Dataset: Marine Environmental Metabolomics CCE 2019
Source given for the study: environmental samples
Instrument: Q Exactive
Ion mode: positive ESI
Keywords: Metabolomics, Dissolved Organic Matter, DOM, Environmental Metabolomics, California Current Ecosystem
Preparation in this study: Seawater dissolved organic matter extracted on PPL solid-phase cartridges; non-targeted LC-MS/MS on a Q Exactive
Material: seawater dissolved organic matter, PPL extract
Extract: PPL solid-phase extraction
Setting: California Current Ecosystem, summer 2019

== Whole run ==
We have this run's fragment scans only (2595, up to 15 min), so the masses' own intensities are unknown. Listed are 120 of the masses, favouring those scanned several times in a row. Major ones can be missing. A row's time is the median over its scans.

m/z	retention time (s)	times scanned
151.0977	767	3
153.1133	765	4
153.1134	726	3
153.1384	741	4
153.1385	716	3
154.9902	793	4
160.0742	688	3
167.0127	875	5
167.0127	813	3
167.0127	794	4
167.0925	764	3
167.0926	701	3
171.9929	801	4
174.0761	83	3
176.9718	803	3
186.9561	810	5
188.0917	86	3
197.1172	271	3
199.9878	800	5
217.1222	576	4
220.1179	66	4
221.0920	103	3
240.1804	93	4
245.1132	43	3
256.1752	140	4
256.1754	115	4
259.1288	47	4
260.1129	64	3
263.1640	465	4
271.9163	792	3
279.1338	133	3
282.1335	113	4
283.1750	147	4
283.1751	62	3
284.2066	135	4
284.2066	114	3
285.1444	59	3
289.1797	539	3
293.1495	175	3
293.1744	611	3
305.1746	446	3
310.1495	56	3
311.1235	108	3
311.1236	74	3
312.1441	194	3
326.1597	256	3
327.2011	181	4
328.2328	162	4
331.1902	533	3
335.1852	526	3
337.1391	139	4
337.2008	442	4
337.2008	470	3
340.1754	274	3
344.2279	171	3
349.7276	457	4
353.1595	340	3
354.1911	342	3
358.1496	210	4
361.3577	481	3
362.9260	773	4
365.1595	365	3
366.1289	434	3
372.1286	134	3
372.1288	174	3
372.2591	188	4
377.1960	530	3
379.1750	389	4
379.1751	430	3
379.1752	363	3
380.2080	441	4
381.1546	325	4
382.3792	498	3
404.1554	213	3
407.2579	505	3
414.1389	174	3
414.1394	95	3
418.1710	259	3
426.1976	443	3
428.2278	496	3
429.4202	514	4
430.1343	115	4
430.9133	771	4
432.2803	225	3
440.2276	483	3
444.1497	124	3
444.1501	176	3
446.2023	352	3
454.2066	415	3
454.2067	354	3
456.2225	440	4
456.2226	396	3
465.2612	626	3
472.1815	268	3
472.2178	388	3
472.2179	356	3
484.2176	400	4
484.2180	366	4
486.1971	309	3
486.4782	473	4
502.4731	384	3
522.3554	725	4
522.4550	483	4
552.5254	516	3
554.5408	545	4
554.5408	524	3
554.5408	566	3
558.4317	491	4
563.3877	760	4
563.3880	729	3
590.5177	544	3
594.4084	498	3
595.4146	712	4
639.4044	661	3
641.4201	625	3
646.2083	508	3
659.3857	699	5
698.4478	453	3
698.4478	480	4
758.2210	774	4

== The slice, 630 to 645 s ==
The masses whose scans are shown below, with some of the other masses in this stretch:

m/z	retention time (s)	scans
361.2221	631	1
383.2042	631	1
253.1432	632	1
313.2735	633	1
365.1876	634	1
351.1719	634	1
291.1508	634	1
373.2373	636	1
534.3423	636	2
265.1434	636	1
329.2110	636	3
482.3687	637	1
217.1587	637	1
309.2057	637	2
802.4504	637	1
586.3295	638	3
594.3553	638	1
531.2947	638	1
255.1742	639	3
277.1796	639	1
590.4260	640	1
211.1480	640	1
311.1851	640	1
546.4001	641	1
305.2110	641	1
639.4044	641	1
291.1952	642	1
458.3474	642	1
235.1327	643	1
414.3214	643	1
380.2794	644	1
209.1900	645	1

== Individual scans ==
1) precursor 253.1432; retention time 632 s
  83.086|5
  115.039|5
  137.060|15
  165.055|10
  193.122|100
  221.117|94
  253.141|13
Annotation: Likely formula C14H20O4 ([M+H]+, ion C14H21O4+).
Fragment ions:
  83.086 C6H11+
  115.039 C5H7O3+
  137.060 C8H9O2+
  165.055 C9H9O3+
  193.122 C12H17O2+
  221.117 C13H17O3+
Structure candidates for C14H20O4 [M+H]+, most likely first:
  COC(=O)CCC(=O)C1=C(C)C(=O)CCC1(C)C (in silico) (9%)
  COC(=O)C1(C)CC2C(=O)CC1(C)C(=O)C2(C)C (7%)
  something else (84%)

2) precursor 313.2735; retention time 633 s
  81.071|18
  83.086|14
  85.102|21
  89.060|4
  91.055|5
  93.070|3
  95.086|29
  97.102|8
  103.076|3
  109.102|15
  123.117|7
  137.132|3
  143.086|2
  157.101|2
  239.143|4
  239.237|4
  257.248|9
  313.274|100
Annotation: Composition C19H37O3+; not identified further.
Fragment ions:
  81.071 C6H9+
  83.086 C6H11+
  85.102 C6H13+
  91.055 C7H7+
  93.070 C7H9+
  95.086 C7H11+
  97.102 C7H13+
  103.076 C5H11O2+
  109.102 C8H13+
  123.117 C9H15+
  137.132 C10H17+
  239.237 C16H31O+
  257.248 C16H33O2+
  313.274 precursor

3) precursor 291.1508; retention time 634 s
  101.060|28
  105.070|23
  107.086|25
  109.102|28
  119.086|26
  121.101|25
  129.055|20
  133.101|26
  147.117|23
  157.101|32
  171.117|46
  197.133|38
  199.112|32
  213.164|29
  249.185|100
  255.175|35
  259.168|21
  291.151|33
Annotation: Losses from the precursor: HCl to 255.175. Fragments with one fitting formula: 171.117 C13H15+, 157.101 C12H13+, 147.117 C11H15+, 133.101 C10H13+, 121.101 C9H13+, 119.086 C9H11+, 109.102 C8H13+, 107.086 C8H11+, 105.070 C8H9+. No formula scored well. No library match.

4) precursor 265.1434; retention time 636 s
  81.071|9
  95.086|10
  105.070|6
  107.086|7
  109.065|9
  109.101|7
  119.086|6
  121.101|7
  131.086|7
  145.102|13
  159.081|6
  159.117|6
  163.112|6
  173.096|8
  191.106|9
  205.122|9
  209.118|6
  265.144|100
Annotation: Composition C15H21O4+; not identified further.
Fragment ions:
  81.071 C6H9+
  95.086 C7H11+
  105.070 C8H9+
  107.086 C8H11+
  109.065 C7H9O+
  109.101 C8H13+
  119.086 C9H11+
  121.101 C9H13+
  131.086 C10H11+
  145.102 C11H13+
  159.081 C11H11O+
  159.117 C12H15+
  163.112 C11H15O+
  173.096 C12H13O+
  209.118 C12H17O3+
  265.144 precursor

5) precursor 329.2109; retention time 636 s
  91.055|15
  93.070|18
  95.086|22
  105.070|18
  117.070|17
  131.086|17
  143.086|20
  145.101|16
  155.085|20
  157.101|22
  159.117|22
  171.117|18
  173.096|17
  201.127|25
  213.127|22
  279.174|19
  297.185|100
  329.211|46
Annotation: Composition C21H29O3+; not identified further.
Fragment ions:
  91.055 C7H7+
  93.070 C7H9+
  95.086 C7H11+
  105.070 C8H9+
  117.070 C9H9+
  131.086 C10H11+
  143.086 C11H11+
  145.101 C11H13+
  155.085 C12H11+
  157.101 C12H13+
  159.117 C12H15+
  171.117 C13H15+
  173.096 C12H13O+
  201.127 C14H17O+
  213.127 C15H17O+
  279.174 C20H23O+
  297.185 C20H25O2+
  329.211 precursor

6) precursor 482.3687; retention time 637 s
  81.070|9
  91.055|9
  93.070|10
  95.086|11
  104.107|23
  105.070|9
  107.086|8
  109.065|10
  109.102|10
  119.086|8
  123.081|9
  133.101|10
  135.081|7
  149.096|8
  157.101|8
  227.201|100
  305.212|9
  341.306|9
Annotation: Composition C24H52NO8+; not identified further.
Fragment ions:
  81.070 C6H9+
  91.055 C7H7+
  93.070 C7H9+
  95.086 C7H11+
  105.070 C8H9+
  107.086 C8H11+
  109.065 C7H9O+
  109.102 C8H13+
  119.086 C9H11+
  123.081 C8H11O+
  133.101 C10H13+
  135.081 C9H11O+
  149.096 C10H13O+
  157.101 C12H13+
  227.201 C14H27O2+
  341.306 C21H41O3+

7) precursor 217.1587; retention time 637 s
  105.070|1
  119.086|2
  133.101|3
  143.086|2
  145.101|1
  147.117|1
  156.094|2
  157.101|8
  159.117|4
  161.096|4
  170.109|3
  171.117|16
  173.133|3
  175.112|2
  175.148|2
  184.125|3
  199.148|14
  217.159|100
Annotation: Composition C15H21O+; not identified further.
Fragment ions:
  105.070 C8H9+
  119.086 C9H11+
  133.101 C10H13+
  143.086 C11H11+
  145.101 C11H13+
  147.117 C11H15+
  156.094 C12H12+•
  157.101 C12H13+
  159.117 C12H15+
  161.096 C11H13O+
  170.109 C13H14+•
  171.117 C13H15+
  173.133 C13H17+
  175.112 C12H15O+
  175.148 C13H19+
  184.125 C14H16+•
  199.148 C15H19+
  217.159 precursor

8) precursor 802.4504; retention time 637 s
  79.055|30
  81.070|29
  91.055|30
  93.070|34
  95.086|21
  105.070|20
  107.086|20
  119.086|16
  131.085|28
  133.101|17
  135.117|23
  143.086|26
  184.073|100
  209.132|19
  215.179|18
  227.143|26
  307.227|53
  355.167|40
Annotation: Fragments with one fitting formula: 143.086 C11H11+, 135.117 C10H15+, 133.101 C10H13+, 131.085 C10H11+, 119.086 C9H11+, 107.086 C8H11+, 105.070 C8H9+, 95.086 C7H11+, 93.070 C7H9+, 91.055 C7H7+, 81.070 C6H9+, 79.055 C6H7+. No formula scored well. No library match.

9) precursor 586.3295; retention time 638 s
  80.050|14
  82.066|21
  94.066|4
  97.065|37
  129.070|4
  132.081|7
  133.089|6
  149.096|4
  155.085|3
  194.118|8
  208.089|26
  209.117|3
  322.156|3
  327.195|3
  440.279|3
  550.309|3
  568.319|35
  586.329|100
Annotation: Fragments with one fitting formula: 149.096 C10H13O+, 132.081 C9H10N+, 129.070 C10H9+, 97.065 C6H9O+, 94.066 C6H8N+, 82.066 C5H8N+, 80.050 C5H6N+. No formula scored well. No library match.

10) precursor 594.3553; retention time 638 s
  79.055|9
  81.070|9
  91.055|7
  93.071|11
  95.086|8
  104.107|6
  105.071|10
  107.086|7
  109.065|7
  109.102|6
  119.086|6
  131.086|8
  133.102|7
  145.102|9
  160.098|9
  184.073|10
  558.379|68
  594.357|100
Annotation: Fragments with one fitting formula: 160.098 C7H14NO3+, 145.102 C11H13+, 131.086 C10H11+, 119.086 C9H11+, 109.102 C8H13+, 109.065 C7H9O+, 107.086 C8H11+, 105.071 C8H9+, 104.107 C5H14NO+, 95.086 C7H11+, 93.071 C7H9+, 91.055 C7H7+, 81.070 C6H9+. No formula scored well. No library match.

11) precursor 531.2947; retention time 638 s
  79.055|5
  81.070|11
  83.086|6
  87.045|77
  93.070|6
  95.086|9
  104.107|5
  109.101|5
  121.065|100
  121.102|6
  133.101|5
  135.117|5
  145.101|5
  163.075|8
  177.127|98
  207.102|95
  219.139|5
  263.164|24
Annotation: [M+H]+ of C30H42O8; best candidate, uncertain: Cc1cc(CCC(=O)OCCOCCOCCOC(=O)CCc2cc(C)c(O)c(C(C)(C)C)c2)ccc1O.
Fragment ions:
  79.055 C6H7+
  81.070 C6H9+
  83.086 C6H11+
  87.045 C4H7O2+
  93.070 C7H9+
  95.086 C7H11+
  109.101 C8H13+
  121.065 C8H9O+
  121.102 C9H13+
  133.101 C10H13+
  135.117 C10H15+
  145.101 C11H13+
  163.075 C10H11O2+
  177.127 C12H17O+
  207.102 C12H15O3+
  219.139 C14H19O2+
  263.164 C16H23O3+
Structure candidates for C30H42O8 [M+H]+, most likely first:
  Cc1cc(CCC(=O)OCCOCCOCCOC(=O)CCc2cc(C)c(O)c(C(C)(C)C)c2)ccc1O (70%)
  something else (30%)

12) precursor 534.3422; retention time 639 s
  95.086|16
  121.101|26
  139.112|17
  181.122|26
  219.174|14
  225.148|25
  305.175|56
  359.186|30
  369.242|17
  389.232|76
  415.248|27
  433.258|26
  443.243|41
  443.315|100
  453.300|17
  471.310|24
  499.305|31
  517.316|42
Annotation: Likely formula C30H44O7 ([M+NH4]+, ion C30H48NO7+).
Fragment ions:
  95.086 C7H11+
  121.101 C9H13+
  139.112 C9H15O+
  181.122 C11H17O2+
  219.174 C15H23O+
  225.148 C13H21O3+
  305.175 C18H25O4+
  359.186 C21H27O5+
  415.248 C25H35O5+
  433.258 C25H37O6+
  453.300 C29H41O4+
  499.305 C30H43O6+
  517.316 C30H45O7+

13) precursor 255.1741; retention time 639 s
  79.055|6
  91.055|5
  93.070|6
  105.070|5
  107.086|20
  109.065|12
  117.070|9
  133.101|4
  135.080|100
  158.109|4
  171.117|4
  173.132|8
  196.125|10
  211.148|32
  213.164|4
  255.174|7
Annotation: Composition C18H23O+; not identified further.
Fragment ions:
  79.055 C6H7+
  91.055 C7H7+
  93.070 C7H9+
  105.070 C8H9+
  107.086 C8H11+
  109.065 C7H9O+
  117.070 C9H9+
  133.101 C10H13+
  135.080 C9H11O+
  171.117 C13H15+
  173.132 C13H17+
  211.148 C16H19+
  213.164 C16H21+
  255.174 precursor
Structure candidates for C18H24O2 [M+H-H2O]+, most likely first:
  CC(=CC=CC(C)=CC(=O)O)C=C1CCCC(C)=C1C (15%)
  something else (85%)

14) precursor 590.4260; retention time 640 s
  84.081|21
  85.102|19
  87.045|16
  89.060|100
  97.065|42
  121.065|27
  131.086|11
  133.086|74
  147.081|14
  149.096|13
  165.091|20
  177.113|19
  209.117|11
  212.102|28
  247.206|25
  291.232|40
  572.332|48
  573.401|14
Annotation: Composition C31H60NO9+; not identified further.
Fragment ions:
  85.102 C6H13+
  87.045 C4H7O2+
  97.065 C6H9O+
  121.065 C8H9O+
  131.086 C10H11+
  147.081 C10H11O+
  149.096 C10H13O+
  165.091 C10H13O2+
  209.117 C12H17O3+
  247.206 C17H27O+
  291.232 C19H31O2+
  573.401 C31H57O9+

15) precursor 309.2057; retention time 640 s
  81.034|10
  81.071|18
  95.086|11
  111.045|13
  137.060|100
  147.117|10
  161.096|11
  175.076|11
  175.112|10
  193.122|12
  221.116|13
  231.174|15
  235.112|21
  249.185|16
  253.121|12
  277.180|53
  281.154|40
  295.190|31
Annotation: Likely formula C18H28O4 ([M+H]+, ion C18H29O4+).
Fragment ions:
  81.034 C5H5O+
  81.071 C6H9+
  95.086 C7H11+
  111.045 C6H7O2+
  137.060 C8H9O2+
  147.117 C11H15+
  161.096 C11H13O+
  175.112 C12H15O+
  193.122 C12H17O2+
  231.174 C16H23O+
  249.185 C16H25O2+
  277.180 C17H25O3+
  295.190 C17H27O4+

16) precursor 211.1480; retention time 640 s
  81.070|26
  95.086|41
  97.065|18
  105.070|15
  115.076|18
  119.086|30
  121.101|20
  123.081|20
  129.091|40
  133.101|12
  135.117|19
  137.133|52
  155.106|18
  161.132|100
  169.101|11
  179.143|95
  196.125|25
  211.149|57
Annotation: Tentative composition C16H19+.
Fragment ions:
  81.070 C6H9+
  95.086 C7H11+
  105.070 C8H9+
  119.086 C9H11+
  121.101 C9H13+
  133.101 C10H13+
  135.117 C10H15+
  161.132 C12H17+
  169.101 C13H13+
  196.125 C15H16+•
  211.149 precursor

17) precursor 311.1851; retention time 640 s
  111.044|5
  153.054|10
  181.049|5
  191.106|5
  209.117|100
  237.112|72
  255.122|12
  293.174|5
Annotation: Likely formula C17H26O5 ([M+H]+, ion C17H27O5+).
Fragment ions:
  111.044 C6H7O2+
  153.054 C8H9O3+
  181.049 C9H9O4+
  191.106 C12H15O2+
  209.117 C12H17O3+

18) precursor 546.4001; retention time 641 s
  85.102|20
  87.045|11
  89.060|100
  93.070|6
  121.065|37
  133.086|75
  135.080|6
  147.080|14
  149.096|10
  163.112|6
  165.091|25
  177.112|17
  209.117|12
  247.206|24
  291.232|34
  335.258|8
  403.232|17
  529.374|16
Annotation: [M+NH4]+ of C29H52O8; a weak lead is CCCCCCCCCc1ccc(OCCOCCOCCOCCOCCOCCOCCO)cc1 or something close to it.
Fragment ions:
  85.102 C6H13+
  87.045 C4H7O2+
  93.070 C7H9+
  121.065 C8H9O+
  135.080 C9H11O+
  147.080 C10H11O+
  149.096 C10H13O+
  163.112 C11H15O+
  165.091 C10H13O2+
  209.117 C12H17O3+
  247.206 C17H27O+
  291.232 C19H31O2+
  529.374 C29H53O8+
Structure candidates for C29H52O8 [M+NH4]+, most likely first:
  CCCCCCCCCc1ccc(OCCOCCOCCOCCOCCOCCOCCO)cc1 (22%)
  CCCCCCC(C)(C)c1ccc(OCCOCCOCCOCCOCCOCCOCCO)cc1 (18%)
  something else (60%)

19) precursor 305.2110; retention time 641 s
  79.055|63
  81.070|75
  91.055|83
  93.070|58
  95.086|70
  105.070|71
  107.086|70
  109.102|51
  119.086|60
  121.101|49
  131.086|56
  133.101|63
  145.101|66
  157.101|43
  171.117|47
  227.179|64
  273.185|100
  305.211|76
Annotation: Level 3: related to the [M+H-H2O]+ ion of Androsterone, CC12CCC3C(CCC4CC(O)CCC43C)C1CCC2=O, with +O2 (+31.9898 Da). That gives C19H29O3+. The scaffold is a hypothesis.
Fragment ions:
  79.055 C6H7+
  81.070 C6H9+
  91.055 C7H7+
  93.070 C7H9+
  95.086 C7H11+
  105.070 C8H9+
  107.086 C8H11+
  109.102 C8H13+
  119.086 C9H11+
  121.101 C9H13+
  131.086 C10H11+
  133.101 C10H13+
  145.101 C11H13+
  157.101 C12H13+
  171.117 C13H15+
  227.179 C17H23+
  305.211 precursor

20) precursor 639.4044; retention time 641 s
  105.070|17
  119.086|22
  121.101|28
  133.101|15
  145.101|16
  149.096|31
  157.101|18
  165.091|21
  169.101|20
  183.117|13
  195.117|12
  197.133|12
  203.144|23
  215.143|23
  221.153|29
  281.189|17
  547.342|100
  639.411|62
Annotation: Fragments with one fitting formula: 149.096 C10H13O+, 145.101 C11H13+, 133.101 C10H13+, 121.101 C9H13+, 119.086 C9H11+, 105.070 C8H9+. No formula scored well. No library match.

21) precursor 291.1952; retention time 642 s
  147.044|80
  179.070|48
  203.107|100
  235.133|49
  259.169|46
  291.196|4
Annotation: [M+H]+ of C18H26O3; best candidate, uncertain: COC(=O)C=Cc1cc(C(C)(C)C)c(O)c(C(C)(C)C)c1. Likely class: Cinnamic acids and derivatives.
Fragment ions:
  147.044 C9H7O2+
  179.070 C10H11O3+
  203.107 C13H15O2+
  235.133 C14H19O3+
  259.169 C17H23O2+
  291.196 precursor
Structure candidates for C18H26O3 [M+H]+, most likely first:
  COC(=O)C=Cc1cc(C(C)(C)C)c(O)c(C(C)(C)C)c1 (58%)
  COC(=O)C=Cc1cc(C(C)(C)C)cc(C(C)(C)C)c1O (9%)
  something else (33%)

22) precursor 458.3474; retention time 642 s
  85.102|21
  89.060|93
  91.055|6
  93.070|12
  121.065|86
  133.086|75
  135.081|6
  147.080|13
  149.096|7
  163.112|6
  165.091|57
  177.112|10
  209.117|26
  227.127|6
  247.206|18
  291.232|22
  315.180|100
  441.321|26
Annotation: Likely formula C25H44O6 ([M+NH4]+, ion C25H48NO6+).
Fragment ions:
  85.102 C6H13+
  91.055 C7H7+
  93.070 C7H9+
  121.065 C8H9O+
  135.081 C9H11O+
  147.080 C10H11O+
  149.096 C10H13O+
  163.112 C11H15O+
  165.091 C10H13O2+
  209.117 C12H17O3+
  247.206 C17H27O+
  315.180 C16H27O6+
  441.321 C25H45O6+
Structure candidates for C25H44O6 [M+NH4]+, most likely first:
  CCCCCCC(C)(C)c1ccc(OCCOCCOCCOCCOCCO)cc1 (28%)
  CCCCCCCCCc1ccc(OCCOCCOCCOCCOCCO)cc1 (14%)
  something else (58%)

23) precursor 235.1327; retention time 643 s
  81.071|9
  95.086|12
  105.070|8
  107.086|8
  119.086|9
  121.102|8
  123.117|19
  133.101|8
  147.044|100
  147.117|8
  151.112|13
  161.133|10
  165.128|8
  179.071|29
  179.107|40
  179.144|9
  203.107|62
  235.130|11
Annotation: Composition C14H19O3+; not identified further.
Fragment ions:
  81.071 C6H9+
  95.086 C7H11+
  105.070 C8H9+
  107.086 C8H11+
  119.086 C9H11+
  121.102 C9H13+
  123.117 C9H15+
  133.101 C10H13+
  147.044 C9H7O2+
  147.117 C11H15+
  151.112 C10H15O+
  161.133 C12H17+
  165.128 C11H17O+
  179.071 C10H11O3+
  179.107 C11H15O2+
  179.144 C12H19O+
  203.107 C13H15O2+

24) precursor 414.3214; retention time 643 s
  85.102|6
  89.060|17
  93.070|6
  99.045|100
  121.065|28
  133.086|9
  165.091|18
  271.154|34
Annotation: Composition C23H44NO5+; not identified further.
Fragment ions:
  85.102 C6H13+
  93.070 C7H9+
  99.045 C5H7O2+
  121.065 C8H9O+
  165.091 C10H13O2+
  271.154 C14H23O5+

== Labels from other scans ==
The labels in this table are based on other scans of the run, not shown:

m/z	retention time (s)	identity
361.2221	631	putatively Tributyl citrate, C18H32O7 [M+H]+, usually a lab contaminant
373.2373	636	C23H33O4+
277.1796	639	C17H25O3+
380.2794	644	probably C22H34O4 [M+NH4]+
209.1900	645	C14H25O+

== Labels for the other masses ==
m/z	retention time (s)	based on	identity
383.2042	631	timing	probably [M+Na]+ of the molecule that gives 361.2221 (putatively Tributyl citrate), usually a lab contaminant
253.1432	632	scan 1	probably C14H20O4 [M+H]+
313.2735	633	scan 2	C19H37O3+
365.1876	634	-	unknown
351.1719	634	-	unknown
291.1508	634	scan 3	unknown
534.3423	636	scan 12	probably C30H44O7 [M+NH4]+
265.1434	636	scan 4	C15H21O4+
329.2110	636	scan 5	C21H29O3+
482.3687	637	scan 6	C24H52NO8+
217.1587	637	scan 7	C15H21O+
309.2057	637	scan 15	probably C18H28O4 [M+H]+
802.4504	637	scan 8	unknown
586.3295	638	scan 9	unknown
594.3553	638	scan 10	unknown
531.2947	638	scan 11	tentatively Cc1cc(CCC(=O)OCCOCCOCCOC(=O)CCc2cc(C)c(O)c(C(C)(C)C)c2)ccc1O, C30H42O8 [M+H]+, usually a lab contaminant
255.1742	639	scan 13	C18H23O+
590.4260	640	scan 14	C31H60NO9+
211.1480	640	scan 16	tentatively C16H19+
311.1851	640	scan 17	probably C17H26O5 [M+H]+
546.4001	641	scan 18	tentatively CCCCCCCCCc1ccc(OCCOCCOCCOCCOCCOCCOCCO)cc1 or an isomer, C29H52O8 [M+NH4]+, usually a lab contaminant
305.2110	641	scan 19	C19H29O3+
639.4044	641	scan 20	unknown
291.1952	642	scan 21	tentatively COC(=O)C=Cc1cc(C(C)(C)C)c(O)c(C(C)(C)C)c1, C18H26O3 [M+H]+, usually a lab contaminant
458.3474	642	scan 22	probably C25H44O6 [M+NH4]+
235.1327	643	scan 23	C14H19O3+
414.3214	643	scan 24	C23H44NO5+

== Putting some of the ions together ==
- At 631 s, 2 masses probably come from one molecule, putatively Tributyl citrate (C18H32O7), usually a lab contaminant: 361.2221 [M+H]+ and 383.2042 [M+Na]+.